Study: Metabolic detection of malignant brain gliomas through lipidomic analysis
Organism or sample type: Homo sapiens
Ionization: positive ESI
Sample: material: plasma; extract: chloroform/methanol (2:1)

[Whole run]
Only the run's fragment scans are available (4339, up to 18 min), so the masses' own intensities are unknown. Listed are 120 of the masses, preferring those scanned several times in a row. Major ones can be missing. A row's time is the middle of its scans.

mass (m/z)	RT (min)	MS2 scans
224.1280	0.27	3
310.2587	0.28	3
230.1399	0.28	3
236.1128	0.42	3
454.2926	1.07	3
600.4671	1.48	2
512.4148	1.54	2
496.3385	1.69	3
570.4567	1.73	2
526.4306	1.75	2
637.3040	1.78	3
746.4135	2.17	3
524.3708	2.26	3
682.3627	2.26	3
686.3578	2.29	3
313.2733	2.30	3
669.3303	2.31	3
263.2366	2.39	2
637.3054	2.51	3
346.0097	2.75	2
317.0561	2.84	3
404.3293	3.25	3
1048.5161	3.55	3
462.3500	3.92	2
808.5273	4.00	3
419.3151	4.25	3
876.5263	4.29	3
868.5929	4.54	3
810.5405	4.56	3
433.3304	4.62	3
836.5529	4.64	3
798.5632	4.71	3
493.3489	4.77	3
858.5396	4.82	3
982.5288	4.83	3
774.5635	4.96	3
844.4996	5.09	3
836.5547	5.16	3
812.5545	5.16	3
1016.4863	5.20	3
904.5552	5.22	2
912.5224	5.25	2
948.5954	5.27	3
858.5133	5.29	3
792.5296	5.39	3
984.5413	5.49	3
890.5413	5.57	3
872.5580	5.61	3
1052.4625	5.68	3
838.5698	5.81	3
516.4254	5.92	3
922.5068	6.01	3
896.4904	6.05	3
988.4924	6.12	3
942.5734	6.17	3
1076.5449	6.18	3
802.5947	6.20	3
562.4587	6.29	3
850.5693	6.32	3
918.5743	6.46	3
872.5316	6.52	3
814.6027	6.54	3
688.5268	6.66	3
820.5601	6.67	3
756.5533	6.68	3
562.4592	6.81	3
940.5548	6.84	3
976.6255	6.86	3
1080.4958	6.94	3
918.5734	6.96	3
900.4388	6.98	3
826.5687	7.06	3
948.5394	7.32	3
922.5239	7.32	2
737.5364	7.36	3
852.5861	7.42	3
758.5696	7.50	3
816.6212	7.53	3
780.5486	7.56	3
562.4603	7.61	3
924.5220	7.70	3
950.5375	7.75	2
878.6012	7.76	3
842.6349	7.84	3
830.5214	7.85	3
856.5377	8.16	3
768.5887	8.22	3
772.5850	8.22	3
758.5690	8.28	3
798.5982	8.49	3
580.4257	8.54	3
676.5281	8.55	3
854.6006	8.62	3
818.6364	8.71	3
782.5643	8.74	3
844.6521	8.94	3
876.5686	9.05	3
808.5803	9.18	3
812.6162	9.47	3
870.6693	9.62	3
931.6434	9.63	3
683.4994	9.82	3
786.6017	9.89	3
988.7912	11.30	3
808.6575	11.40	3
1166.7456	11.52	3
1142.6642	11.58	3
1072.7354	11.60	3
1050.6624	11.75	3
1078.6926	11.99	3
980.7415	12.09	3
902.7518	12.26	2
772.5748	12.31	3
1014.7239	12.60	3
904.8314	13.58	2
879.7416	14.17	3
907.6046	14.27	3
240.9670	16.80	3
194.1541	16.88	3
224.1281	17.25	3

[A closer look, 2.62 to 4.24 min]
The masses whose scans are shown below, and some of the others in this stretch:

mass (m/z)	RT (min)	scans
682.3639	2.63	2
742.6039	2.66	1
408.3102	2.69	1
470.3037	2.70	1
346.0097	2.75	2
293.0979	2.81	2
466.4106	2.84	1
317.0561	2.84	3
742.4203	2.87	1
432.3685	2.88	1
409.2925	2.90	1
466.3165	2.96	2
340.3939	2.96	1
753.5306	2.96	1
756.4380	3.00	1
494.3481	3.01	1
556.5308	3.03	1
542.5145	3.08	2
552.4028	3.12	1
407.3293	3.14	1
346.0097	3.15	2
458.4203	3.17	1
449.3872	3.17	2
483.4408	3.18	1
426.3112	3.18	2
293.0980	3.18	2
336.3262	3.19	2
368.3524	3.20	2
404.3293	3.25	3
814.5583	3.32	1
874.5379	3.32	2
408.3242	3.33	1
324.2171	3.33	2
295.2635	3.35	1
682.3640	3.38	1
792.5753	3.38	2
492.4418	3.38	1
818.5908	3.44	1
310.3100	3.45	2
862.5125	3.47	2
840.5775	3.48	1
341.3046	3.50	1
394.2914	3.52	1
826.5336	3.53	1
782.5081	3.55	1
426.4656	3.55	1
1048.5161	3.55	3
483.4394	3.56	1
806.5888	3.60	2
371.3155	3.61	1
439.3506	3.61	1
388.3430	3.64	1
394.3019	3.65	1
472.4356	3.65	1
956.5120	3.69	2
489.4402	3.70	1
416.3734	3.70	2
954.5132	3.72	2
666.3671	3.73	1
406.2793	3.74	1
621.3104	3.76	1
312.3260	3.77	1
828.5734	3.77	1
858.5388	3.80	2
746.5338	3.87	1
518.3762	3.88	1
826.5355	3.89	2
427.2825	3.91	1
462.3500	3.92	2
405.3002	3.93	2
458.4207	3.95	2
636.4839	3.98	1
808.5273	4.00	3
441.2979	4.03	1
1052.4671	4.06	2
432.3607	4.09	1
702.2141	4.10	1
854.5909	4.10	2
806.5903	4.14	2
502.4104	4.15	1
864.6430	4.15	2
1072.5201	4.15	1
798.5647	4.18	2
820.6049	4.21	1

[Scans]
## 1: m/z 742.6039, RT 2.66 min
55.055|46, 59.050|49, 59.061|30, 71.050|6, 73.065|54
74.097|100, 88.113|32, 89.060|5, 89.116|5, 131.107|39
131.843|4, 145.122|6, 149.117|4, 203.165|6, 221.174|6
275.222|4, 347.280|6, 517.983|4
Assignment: Low-mass fragments fit 89.060 C4H9O2+, 88.113 C5H14N+, 74.097 C4H12N+, 73.065 C4H9O+, 71.050 C4H7O+, 59.061 C2H7N2+, 59.050 C3H7O+, 55.055 C4H7+.

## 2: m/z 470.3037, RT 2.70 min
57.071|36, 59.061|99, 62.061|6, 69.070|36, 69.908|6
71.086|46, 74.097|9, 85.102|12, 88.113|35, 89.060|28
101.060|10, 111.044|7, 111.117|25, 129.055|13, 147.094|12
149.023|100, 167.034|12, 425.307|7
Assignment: Low-mass fragments fit 111.117 C8H15+, 89.060 C4H9O2+, 88.113 C5H14N+, 85.102 C6H13+, 74.097 C4H12N+, 71.086 C5H11+, 69.070 C5H9+, 62.061 C2H8NO+, 59.061 C2H7N2+, 57.071 C4H9+. Often a marker: 89.060 (polyethylene glycol unit); isomers are possible.

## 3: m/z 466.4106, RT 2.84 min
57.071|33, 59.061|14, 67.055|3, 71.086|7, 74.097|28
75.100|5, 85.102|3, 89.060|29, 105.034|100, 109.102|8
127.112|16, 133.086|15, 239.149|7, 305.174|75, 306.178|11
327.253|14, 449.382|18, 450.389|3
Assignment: The ion is C25H56NO6+. Confidence 0.98.
Fragment ions: m/z 449.382 C25H53O6+ (NH3 lost); m/z 239.149 C10H23O6+; m/z 127.112 C8H15O+; m/z 109.102 C8H13+; m/z 105.034 C7H5O+; m/z 71.086 C5H11+; m/z 57.071 C4H9+

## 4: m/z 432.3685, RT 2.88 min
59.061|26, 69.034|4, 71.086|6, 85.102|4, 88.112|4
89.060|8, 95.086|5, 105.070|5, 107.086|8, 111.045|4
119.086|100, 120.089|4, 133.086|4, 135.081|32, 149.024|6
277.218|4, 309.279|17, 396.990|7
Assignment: Low-mass fragments fit 119.086 C9H11+, 107.086 C8H11+, 95.086 C7H11+, 89.060 C4H9O2+, 71.086 C5H11+, 59.061 C2H7N2+. Tentative formulas, best first: C24H50NO5+, score 0.33.

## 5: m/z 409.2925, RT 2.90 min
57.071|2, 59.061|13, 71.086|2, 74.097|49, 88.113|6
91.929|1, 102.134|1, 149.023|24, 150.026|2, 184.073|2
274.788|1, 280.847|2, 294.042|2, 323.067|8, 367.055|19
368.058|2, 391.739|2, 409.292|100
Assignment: Low-mass fragments fit 88.113 C5H14N+, 74.097 C4H12N+, 59.061 C2H7N2+.

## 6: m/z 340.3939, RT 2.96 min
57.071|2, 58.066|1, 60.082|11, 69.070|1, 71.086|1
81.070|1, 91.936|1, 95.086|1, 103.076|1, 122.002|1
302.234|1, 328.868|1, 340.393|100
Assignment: The ion is C23H50N+. Confidence 1.00. Class: Organonitrogen compounds.
Fragment ions: m/z 340.393 C23H50N+ (precursor); m/z 71.086 C5H11+; m/z 69.070 C5H9+; m/z 60.082 C3H10N+; m/z 58.066 C3H8N+; m/z 57.071 C4H9+

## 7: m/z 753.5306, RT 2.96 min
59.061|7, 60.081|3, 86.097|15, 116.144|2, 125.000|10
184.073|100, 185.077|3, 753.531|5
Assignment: Low-mass fragments fit 86.097 C5H12N+, 59.061 C2H7N2+.

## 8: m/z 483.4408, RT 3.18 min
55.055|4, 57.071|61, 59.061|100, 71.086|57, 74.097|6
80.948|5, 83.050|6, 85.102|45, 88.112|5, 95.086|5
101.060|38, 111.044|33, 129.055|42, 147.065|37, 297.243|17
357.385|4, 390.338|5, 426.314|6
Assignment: C30H59O4+; most likely C30H58O4 as [M+H]+. No structure assigned. Confidence 0.97. Class: Fatty Acyls.
Fragment ions: m/z 297.243 C18H33O3+; m/z 147.065 C6H11O4+; m/z 129.055 C6H9O3+; m/z 111.044 C6H7O2+; m/z 101.060 C5H9O2+; m/z 95.086 C7H11+; m/z 85.102 C6H13+; m/z 83.050 C5H7O+; m/z 71.086 C5H11+; m/z 57.071 C4H9+; m/z 55.055 C4H7+
Structure candidates for C30H58O4 [M+H]+, most likely first: 24% bis(10-methylundecyl) hexanedioate, CC(C)CCCCCCCCCOC(=O)CCCCC(=O)OCCCCCCCCCC(C)C; 9% didodecyl hexanedioate, CCCCCCCCCCCCOC(=O)CCCCC(=O)OCCCCCCCCCCCC; 5% bis(2-ethyldecyl) hexanedioate, CCCCCCCCC(CC)COC(=O)CCCCC(=O)OCC(CC)CCCCCCCC; 4% bis(2-butyloctyl) hexanedioate, CCCCCCC(CCCC)COC(=O)CCCCC(=O)OCC(CCCC)CCCCCC; 58% other

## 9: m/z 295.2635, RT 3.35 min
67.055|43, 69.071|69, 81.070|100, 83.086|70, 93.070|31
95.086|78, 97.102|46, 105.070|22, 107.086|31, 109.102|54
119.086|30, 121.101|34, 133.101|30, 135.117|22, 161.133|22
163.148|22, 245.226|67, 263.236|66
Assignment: The ion is C19H35O2+. Confidence 1.00.
Fragment ions: m/z 263.236 C18H31O+ (CH4O lost); m/z 245.226 C18H29+; m/z 163.148 C12H19+; m/z 161.133 C12H17+; m/z 135.117 C10H15+; m/z 133.101 C10H13+; m/z 121.101 C9H13+; m/z 119.086 C9H11+; m/z 109.102 C8H13+; m/z 107.086 C8H11+; m/z 105.070 C8H9+; m/z 97.102 C7H13+; m/z 95.086 C7H11+; m/z 93.070 C7H9+; m/z 83.086 C6H11+; m/z 81.070 C6H9+; m/z 69.071 C5H9+; m/z 67.055 C5H7+

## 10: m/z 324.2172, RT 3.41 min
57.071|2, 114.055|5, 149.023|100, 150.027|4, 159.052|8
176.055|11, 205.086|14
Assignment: C18H30NO4+; most likely C18H26O4 as [M+NH4]+. No structure assigned. Confidence 0.91.
Fragment ions: m/z 149.023 C8H5O3+

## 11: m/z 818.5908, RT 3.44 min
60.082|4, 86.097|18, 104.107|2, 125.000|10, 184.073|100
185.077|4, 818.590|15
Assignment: Tentatively the lipid PC 36:2;O2 (C44H84NO10P, [M+H]+). Confidence 0.68.
Fragment ions: m/z 818.590 C44H85NO10P+ (precursor); m/z 125.000 C2H6O4P+; m/z 86.097 C5H12N+; m/z 60.082 C3H10N+

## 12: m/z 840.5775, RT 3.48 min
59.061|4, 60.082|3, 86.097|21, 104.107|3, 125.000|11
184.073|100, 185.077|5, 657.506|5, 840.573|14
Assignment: Appears at about the same time as scan 11, and together they fit one molecule, C44H84NO10P, as [M+H]+ there and [M+Na]+ here. That would make the ion C44H84NNaO10P+.
Fragment ions: m/z 840.573 C44H84NNaO10P+ (precursor); m/z 86.097 C5H12N+

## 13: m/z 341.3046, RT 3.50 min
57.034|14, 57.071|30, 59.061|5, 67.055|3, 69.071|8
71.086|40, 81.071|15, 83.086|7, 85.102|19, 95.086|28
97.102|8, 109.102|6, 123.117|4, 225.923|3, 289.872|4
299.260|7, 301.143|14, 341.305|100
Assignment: The ion is C21H41O3+. Confidence 1.00.
Fragment ions: m/z 341.305 C21H41O3+ (precursor); m/z 299.260 C18H35O3+ (C3H6 lost); m/z 123.117 C9H15+; m/z 109.102 C8H13+; m/z 97.102 C7H13+; m/z 95.086 C7H11+; m/z 85.102 C6H13+; m/z 83.086 C6H11+; m/z 81.071 C6H9+; m/z 71.086 C5H11+; m/z 69.071 C5H9+; m/z 67.055 C5H7+; m/z 57.071 C4H9+; m/z 57.034 C3H5O+

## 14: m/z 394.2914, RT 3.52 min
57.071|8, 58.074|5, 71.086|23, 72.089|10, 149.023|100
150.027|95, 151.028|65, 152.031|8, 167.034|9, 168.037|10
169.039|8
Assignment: Low-mass fragments fit 71.086 C5H11+, 57.071 C4H9+.

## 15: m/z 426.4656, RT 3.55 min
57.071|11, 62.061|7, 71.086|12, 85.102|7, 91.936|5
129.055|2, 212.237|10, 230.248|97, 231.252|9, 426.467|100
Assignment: The ion is C28H60NO+. Confidence 0.94.
Fragment ions: m/z 426.467 C28H60NO+ (precursor); m/z 230.248 C14H32NO+; m/z 212.237 C14H30N+; m/z 85.102 C6H13+; m/z 71.086 C5H11+; m/z 62.061 C2H8NO+; m/z 57.071 C4H9+

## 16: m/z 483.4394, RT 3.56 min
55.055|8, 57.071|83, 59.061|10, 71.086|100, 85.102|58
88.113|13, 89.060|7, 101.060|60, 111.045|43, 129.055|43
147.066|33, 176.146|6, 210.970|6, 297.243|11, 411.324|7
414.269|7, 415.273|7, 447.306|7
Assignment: C30H59O4+; most likely C30H58O4 as [M+H]+. No structure assigned. Confidence 0.97.
Fragment ions: m/z 297.243 C18H33O3+; m/z 147.066 C6H11O4+; m/z 129.055 C6H9O3+; m/z 111.045 C6H7O2+; m/z 101.060 C5H9O2+; m/z 85.102 C6H13+; m/z 71.086 C5H11+; m/z 57.071 C4H9+; m/z 55.055 C4H7+
Structure candidates for C30H58O4 [M+H]+, most likely first: 24% bis(10-methylundecyl) hexanedioate, CC(C)CCCCCCCCCOC(=O)CCCCC(=O)OCCCCCCCCCC(C)C; 9% didodecyl hexanedioate, CCCCCCCCCCCCOC(=O)CCCCC(=O)OCCCCCCCCCCCC; 5% bis(2-ethyldecyl) hexanedioate, CCCCCCCCC(CC)COC(=O)CCCCC(=O)OCC(CC)CCCCCCCC; 4% bis(2-butyloctyl) hexanedioate, CCCCCCC(CCCC)COC(=O)CCCCC(=O)OCC(CCCC)CCCCCC; 58% other

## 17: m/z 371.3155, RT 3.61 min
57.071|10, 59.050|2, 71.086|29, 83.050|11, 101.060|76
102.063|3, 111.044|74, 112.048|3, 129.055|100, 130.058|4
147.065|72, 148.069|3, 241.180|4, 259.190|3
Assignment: C22H42O4, seen as [M+H]+. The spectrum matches Di(2-ethylhexyl) adipate, CCCCC(CC)COC(=O)CCCCC(=O)OCC(CC)CCCC (MSI level 2).
Fragment ions: m/z 259.190 C14H27O4+ (piece *OC(=O)CCCCC(=O)OCC(CC)CCCC); m/z 241.180 C14H25O3+ (piece *C(=O)CCCCC(=O)OCC(CC)CCCC); m/z 147.065 C6H11O4+; m/z 129.055 C6H9O3+; m/z 111.044 C6H7O2+; m/z 101.060 C5H9O2+; m/z 83.050 C5H7O+; m/z 71.086 C5H11+; m/z 59.050 C3H7O+; m/z 57.071 C4H9+ (piece *CCCC)

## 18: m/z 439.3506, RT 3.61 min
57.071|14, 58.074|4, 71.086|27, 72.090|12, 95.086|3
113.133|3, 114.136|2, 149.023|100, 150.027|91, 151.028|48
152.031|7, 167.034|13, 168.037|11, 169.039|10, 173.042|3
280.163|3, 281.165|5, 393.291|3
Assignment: Low-mass fragments fit 71.086 C5H11+, 57.071 C4H9+.

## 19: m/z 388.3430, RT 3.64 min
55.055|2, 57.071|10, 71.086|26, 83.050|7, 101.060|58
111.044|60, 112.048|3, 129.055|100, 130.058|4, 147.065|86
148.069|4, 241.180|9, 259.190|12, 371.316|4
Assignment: Comes out with scan 17, and together they fit one molecule, C22H42O4, as [M+H]+ there and [M+NH4]+ here. Di(2-ethylhexyl) adipate, CCCCC(CC)COC(=O)CCCCC(=O)OCC(CC)CCCC; C22H42O4, [M+NH4]+. No standard was run. Confidence 0.92. Class: Fatty Acyls.
Fragment ions: m/z 371.316 C22H43O4+ (NH3 lost); m/z 259.190 C14H27O4+ (piece *OC(=O)CCCCC(=O)OCC(CC)CCCC); m/z 147.065 C6H11O4+; m/z 129.055 C6H9O3+; m/z 111.044 C6H7O2+; m/z 101.060 C5H9O2+; m/z 83.050 C5H7O+; m/z 71.086 C5H11+; m/z 57.071 C4H9+ (piece *CCCC)
Structure candidates for C22H42O4 [M+NH4]+, most likely first: 92% Di(2-ethylhexyl) adipate, CCCCC(CC)COC(=O)CCCCC(=O)OCC(CC)CCCC; 8% other

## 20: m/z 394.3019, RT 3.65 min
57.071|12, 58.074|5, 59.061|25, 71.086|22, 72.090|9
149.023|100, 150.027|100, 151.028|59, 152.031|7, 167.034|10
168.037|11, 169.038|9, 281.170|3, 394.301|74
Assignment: Low-mass fragments fit 71.086 C5H11+, 59.061 C2H7N2+, 57.071 C4H9+.

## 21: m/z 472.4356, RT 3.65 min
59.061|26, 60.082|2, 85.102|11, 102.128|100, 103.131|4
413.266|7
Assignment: Tentative formulas, best first: C28H58NO4+, score 0.58. Assuming C28H58NO4+: assigned product ions: 102.128 C6H16N+, 85.102 C6H13+.

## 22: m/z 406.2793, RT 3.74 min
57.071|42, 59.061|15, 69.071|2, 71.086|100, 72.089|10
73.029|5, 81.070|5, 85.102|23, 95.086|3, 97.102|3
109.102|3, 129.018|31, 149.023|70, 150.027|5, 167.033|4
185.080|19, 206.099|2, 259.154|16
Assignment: C20H40NO7+; most likely C20H36O7 as [M+NH4]+. No structure assigned. Confidence 0.95.
Fragment ions: m/z 259.154 C13H23O5+; m/z 185.080 C9H13O4+; m/z 149.023 C8H5O3+; m/z 129.018 C5H5O4+; m/z 85.102 C6H13+; m/z 81.070 C6H9+; m/z 73.029 C3H5O2+; m/z 71.086 C5H11+; m/z 57.071 C4H9+

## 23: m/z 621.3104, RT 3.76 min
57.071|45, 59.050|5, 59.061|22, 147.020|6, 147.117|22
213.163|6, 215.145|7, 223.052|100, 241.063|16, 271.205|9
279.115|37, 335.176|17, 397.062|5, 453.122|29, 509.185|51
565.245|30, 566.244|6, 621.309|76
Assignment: C33H51O7P2+; most likely C33H50O7P2 as [M+H]+. No structure assigned. Confidence 0.95.
Fragment ions: m/z 621.309 C33H51O7P2+ (precursor); m/z 509.185 C25H35O7P2+; m/z 453.122 C21H27O7P2+; m/z 397.062 C17H19O7P2+; m/z 279.115 C15H20O3P+; m/z 271.205 C19H27O+; m/z 241.063 C11H14O4P+; m/z 215.145 C15H19O+; m/z 147.117 C11H15+; m/z 147.020 C5H8O3P+; m/z 59.050 C3H7O+; m/z 57.071 C4H9+

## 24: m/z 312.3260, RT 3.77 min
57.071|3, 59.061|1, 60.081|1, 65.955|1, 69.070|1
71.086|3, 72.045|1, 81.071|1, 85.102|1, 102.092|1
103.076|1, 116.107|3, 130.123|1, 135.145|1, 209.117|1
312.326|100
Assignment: C20H42NO+; most likely C20H41NO as [M+H]+. No structure assigned. Confidence 0.97. Class: Fatty Acyls.
Fragment ions: m/z 312.326 C20H42NO+ (precursor); m/z 130.123 C7H16NO+; m/z 116.107 C6H14NO+; m/z 102.092 C5H12NO+; m/z 85.102 C6H13+; m/z 81.071 C6H9+; m/z 72.045 C3H6NO+; m/z 71.086 C5H11+; m/z 69.070 C5H9+; m/z 60.081 C3H10N+; m/z 57.071 C4H9+
Structure candidates for C20H41NO [M+H]+, most likely first: 26% N,N-dimethyloctadecanamide, CCCCCCCCCCCCCCCCCC(=O)N(C)C; 74% other

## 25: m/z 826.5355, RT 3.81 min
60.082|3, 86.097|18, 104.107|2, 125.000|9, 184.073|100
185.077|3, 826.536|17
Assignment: Lipid: PC 40:10 (C48H76NO8P, [M+H]+).
Fragment ions: m/z 826.536 C48H77NO8P+ (precursor); m/z 125.000 C2H6O4P+; m/z 86.097 C5H12N+

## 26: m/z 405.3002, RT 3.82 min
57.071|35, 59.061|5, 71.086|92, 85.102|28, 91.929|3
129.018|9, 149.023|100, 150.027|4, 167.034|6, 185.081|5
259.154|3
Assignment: C25H41O4+; most likely C25H40O4 as [M+H]+. No structure assigned. Confidence 0.95. Class: Benzene and substituted derivatives.
Fragment ions: m/z 185.081 C9H13O4+; m/z 167.034 C8H7O4+; m/z 149.023 C8H5O3+; m/z 129.018 C5H5O4+; m/z 85.102 C6H13+; m/z 71.086 C5H11+; m/z 57.071 C4H9+
Structure candidates for C25H40O4 [M+H]+, most likely first: 20% 1-O-heptyl 2-O-(8-methylnonyl) benzene-1,2-dicarboxylate, CCCCCCCOC(=O)c1ccccc1C(=O)OCCCCCCCC(C)C; 10% CC(C)CCCCCCCOC(=O)c1ccccc1C(=O)OCCCCC(C)C (in silico); 5% CC(C)CCCCCCOC(=O)c1ccccc1C(=O)OCCCCCC(C)C; 4% CCCCCCCCCCOC(=O)c1ccccc1C(=O)OC(C(C)C)C(C)C; 61% other

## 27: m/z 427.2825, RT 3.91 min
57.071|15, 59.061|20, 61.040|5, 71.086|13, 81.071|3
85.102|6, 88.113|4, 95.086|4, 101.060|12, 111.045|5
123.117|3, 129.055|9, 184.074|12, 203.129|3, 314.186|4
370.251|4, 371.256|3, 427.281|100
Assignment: Comes out with scan 26, and the two masses fit one molecule, C25H40O4, as [M+H]+ there and [M+Na]+ here. Going by this scan only: Low-mass fragments fit 123.117 C9H15+, 95.086 C7H11+, 88.113 C5H14N+, 85.102 C6H13+, 81.071 C6H9+, 71.086 C5H11+, 59.061 C2H7N2+, 57.071 C4H9+.

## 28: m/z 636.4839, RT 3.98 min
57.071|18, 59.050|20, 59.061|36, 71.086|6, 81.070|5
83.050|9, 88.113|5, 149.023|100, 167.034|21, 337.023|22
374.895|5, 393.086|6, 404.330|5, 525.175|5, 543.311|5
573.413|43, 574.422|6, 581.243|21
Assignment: Tentative composition C37H66NO7+. Confidence 0.55.
Fragment ions: m/z 573.413 C35H57O6+; m/z 167.034 C8H7O4+; m/z 149.023 C8H5O3+; m/z 88.113 C5H14N+; m/z 83.050 C5H7O+; m/z 81.070 C6H9+; m/z 71.086 C5H11+; m/z 59.050 C3H7O+; m/z 57.071 C4H9+

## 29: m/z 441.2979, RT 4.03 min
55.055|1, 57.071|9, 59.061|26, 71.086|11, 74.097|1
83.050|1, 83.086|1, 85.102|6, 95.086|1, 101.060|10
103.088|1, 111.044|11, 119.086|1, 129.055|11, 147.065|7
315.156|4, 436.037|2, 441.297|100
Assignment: C26H42NaO4+; most likely C26H42O4 as [M+Na]+. No structure assigned. Another ion of the same compound would help confirm this. Confidence 0.85.
Fragment ions: m/z 441.297 C26H42NaO4+ (precursor); m/z 315.156 C17H24NaO4+; m/z 147.065 C6H11O4+; m/z 129.055 C6H9O3+; m/z 119.086 C9H11+; m/z 111.044 C6H7O2+; m/z 101.060 C5H9O2+; m/z 95.086 C7H11+; m/z 85.102 C6H13+; m/z 83.086 C6H11+; m/z 83.050 C5H7O+; m/z 71.086 C5H11+; m/z 57.071 C4H9+; m/z 55.055 C4H7+

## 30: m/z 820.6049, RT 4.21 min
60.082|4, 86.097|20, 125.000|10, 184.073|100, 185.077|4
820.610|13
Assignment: Tentative composition C44H87NO10P+. Another ion of the same compound would help confirm this. Confidence 0.67.
Fragment ions: m/z 820.610 C44H87NO10P+ (precursor); m/z 125.000 C2H6O4P+; m/z 86.097 C5H12N+

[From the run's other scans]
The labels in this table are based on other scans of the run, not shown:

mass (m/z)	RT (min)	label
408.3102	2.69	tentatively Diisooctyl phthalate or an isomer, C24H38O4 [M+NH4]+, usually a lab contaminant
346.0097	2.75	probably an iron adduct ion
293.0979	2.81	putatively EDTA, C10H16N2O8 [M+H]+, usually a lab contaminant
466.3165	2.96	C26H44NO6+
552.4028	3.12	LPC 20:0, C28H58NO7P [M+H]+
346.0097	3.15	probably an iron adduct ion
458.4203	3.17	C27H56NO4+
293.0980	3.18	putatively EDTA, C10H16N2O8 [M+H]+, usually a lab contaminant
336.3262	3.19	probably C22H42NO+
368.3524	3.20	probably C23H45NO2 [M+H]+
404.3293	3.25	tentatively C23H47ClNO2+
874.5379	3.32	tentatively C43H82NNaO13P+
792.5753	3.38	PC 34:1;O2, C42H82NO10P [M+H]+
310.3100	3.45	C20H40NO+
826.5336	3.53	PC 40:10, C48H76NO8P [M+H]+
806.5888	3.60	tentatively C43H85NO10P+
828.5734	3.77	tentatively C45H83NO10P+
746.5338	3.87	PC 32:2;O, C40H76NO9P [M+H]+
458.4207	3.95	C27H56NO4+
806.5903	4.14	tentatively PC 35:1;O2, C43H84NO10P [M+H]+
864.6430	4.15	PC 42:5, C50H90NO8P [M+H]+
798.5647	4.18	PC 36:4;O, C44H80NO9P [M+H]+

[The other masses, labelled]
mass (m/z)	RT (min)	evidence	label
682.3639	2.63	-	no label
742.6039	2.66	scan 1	no label
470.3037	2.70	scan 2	no label
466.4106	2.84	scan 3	C25H56NO6+
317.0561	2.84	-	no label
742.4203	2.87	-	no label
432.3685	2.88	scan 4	no label
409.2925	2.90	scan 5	no label
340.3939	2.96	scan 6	C23H50N+
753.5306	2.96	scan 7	no label
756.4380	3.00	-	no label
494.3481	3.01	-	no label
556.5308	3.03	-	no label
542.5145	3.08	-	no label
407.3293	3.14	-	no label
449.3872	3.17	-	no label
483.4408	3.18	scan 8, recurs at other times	probably C30H58O4 [M+H]+ (perhaps background, or a peak's tail)
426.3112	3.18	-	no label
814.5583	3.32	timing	probably [M+Na]+ of the molecule that gives 792.5753 (PC 34:1;O2)
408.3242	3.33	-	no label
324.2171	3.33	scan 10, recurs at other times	probably C18H26O4 [M+NH4]+ (perhaps background, or a peak's tail)
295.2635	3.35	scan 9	C19H35O2+
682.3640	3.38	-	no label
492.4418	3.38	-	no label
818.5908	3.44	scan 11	tentatively PC 36:2;O2, C44H84NO10P [M+H]+
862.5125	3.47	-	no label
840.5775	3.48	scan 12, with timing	probably [M+Na]+ of the molecule that gives 818.5908 (tentatively PC 36:2;O2)
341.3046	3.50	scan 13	C21H41O3+
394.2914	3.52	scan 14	no label
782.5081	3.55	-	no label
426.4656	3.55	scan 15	C28H60NO+
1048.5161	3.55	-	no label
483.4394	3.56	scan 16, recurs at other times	probably C30H58O4 [M+H]+ (perhaps background, or a peak's tail)
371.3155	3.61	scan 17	putatively Di(2-ethylhexyl) adipate, C22H42O4 [M+H]+, usually a lab contaminant
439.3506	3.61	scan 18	no label
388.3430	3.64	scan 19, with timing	probably [M+NH4]+ of the molecule that gives 371.3155 (putatively Di(2-ethylhexyl) adipate), usually a lab contaminant
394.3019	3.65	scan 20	no label
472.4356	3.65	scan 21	no label
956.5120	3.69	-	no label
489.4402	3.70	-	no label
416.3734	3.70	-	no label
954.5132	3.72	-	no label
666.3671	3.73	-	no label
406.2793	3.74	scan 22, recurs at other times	probably C20H36O7 [M+NH4]+ (perhaps background, or a peak's tail)
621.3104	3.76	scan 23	probably C33H50O7P2 [M+H]+
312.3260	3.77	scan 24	probably C20H41NO [M+H]+
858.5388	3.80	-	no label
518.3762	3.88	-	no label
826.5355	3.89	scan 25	PC 40:10, C48H76NO8P [M+H]+
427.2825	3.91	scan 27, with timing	probably [M+Na]+ of the molecule that gives 405.3002 (C25H40O4)
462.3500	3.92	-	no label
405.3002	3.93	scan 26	probably C25H40O4 [M+H]+
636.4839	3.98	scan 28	tentatively C37H66NO7+
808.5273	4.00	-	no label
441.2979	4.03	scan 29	probably C26H42O4 [M+Na]+
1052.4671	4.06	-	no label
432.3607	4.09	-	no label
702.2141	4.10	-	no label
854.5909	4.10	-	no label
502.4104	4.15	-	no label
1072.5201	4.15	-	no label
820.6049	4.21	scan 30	tentatively C44H87NO10P+

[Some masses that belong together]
- At 3.38 min, 2 masses probably come from one molecule, PC 34:1;O2 (C42H82NO10P): 792.5753 [M+H]+ and 814.5583 [M+Na]+.
- At 3.44 min, 2 masses probably come from one molecule, tentatively PC 36:2;O2 (C44H84NO10P): 818.5908 [M+H]+ and 840.5775 [M+Na]+.
- At 3.61 min, 2 masses probably come from one molecule, putatively Di(2-ethylhexyl) adipate (C22H42O4), usually a lab contaminant: 371.3155 [M+H]+ and 388.3430 [M+NH4]+.
- At 3.93 min, 2 masses probably come from one molecule, C25H40O4: 405.3002 [M+H]+ and 427.2825 [M+Na]+.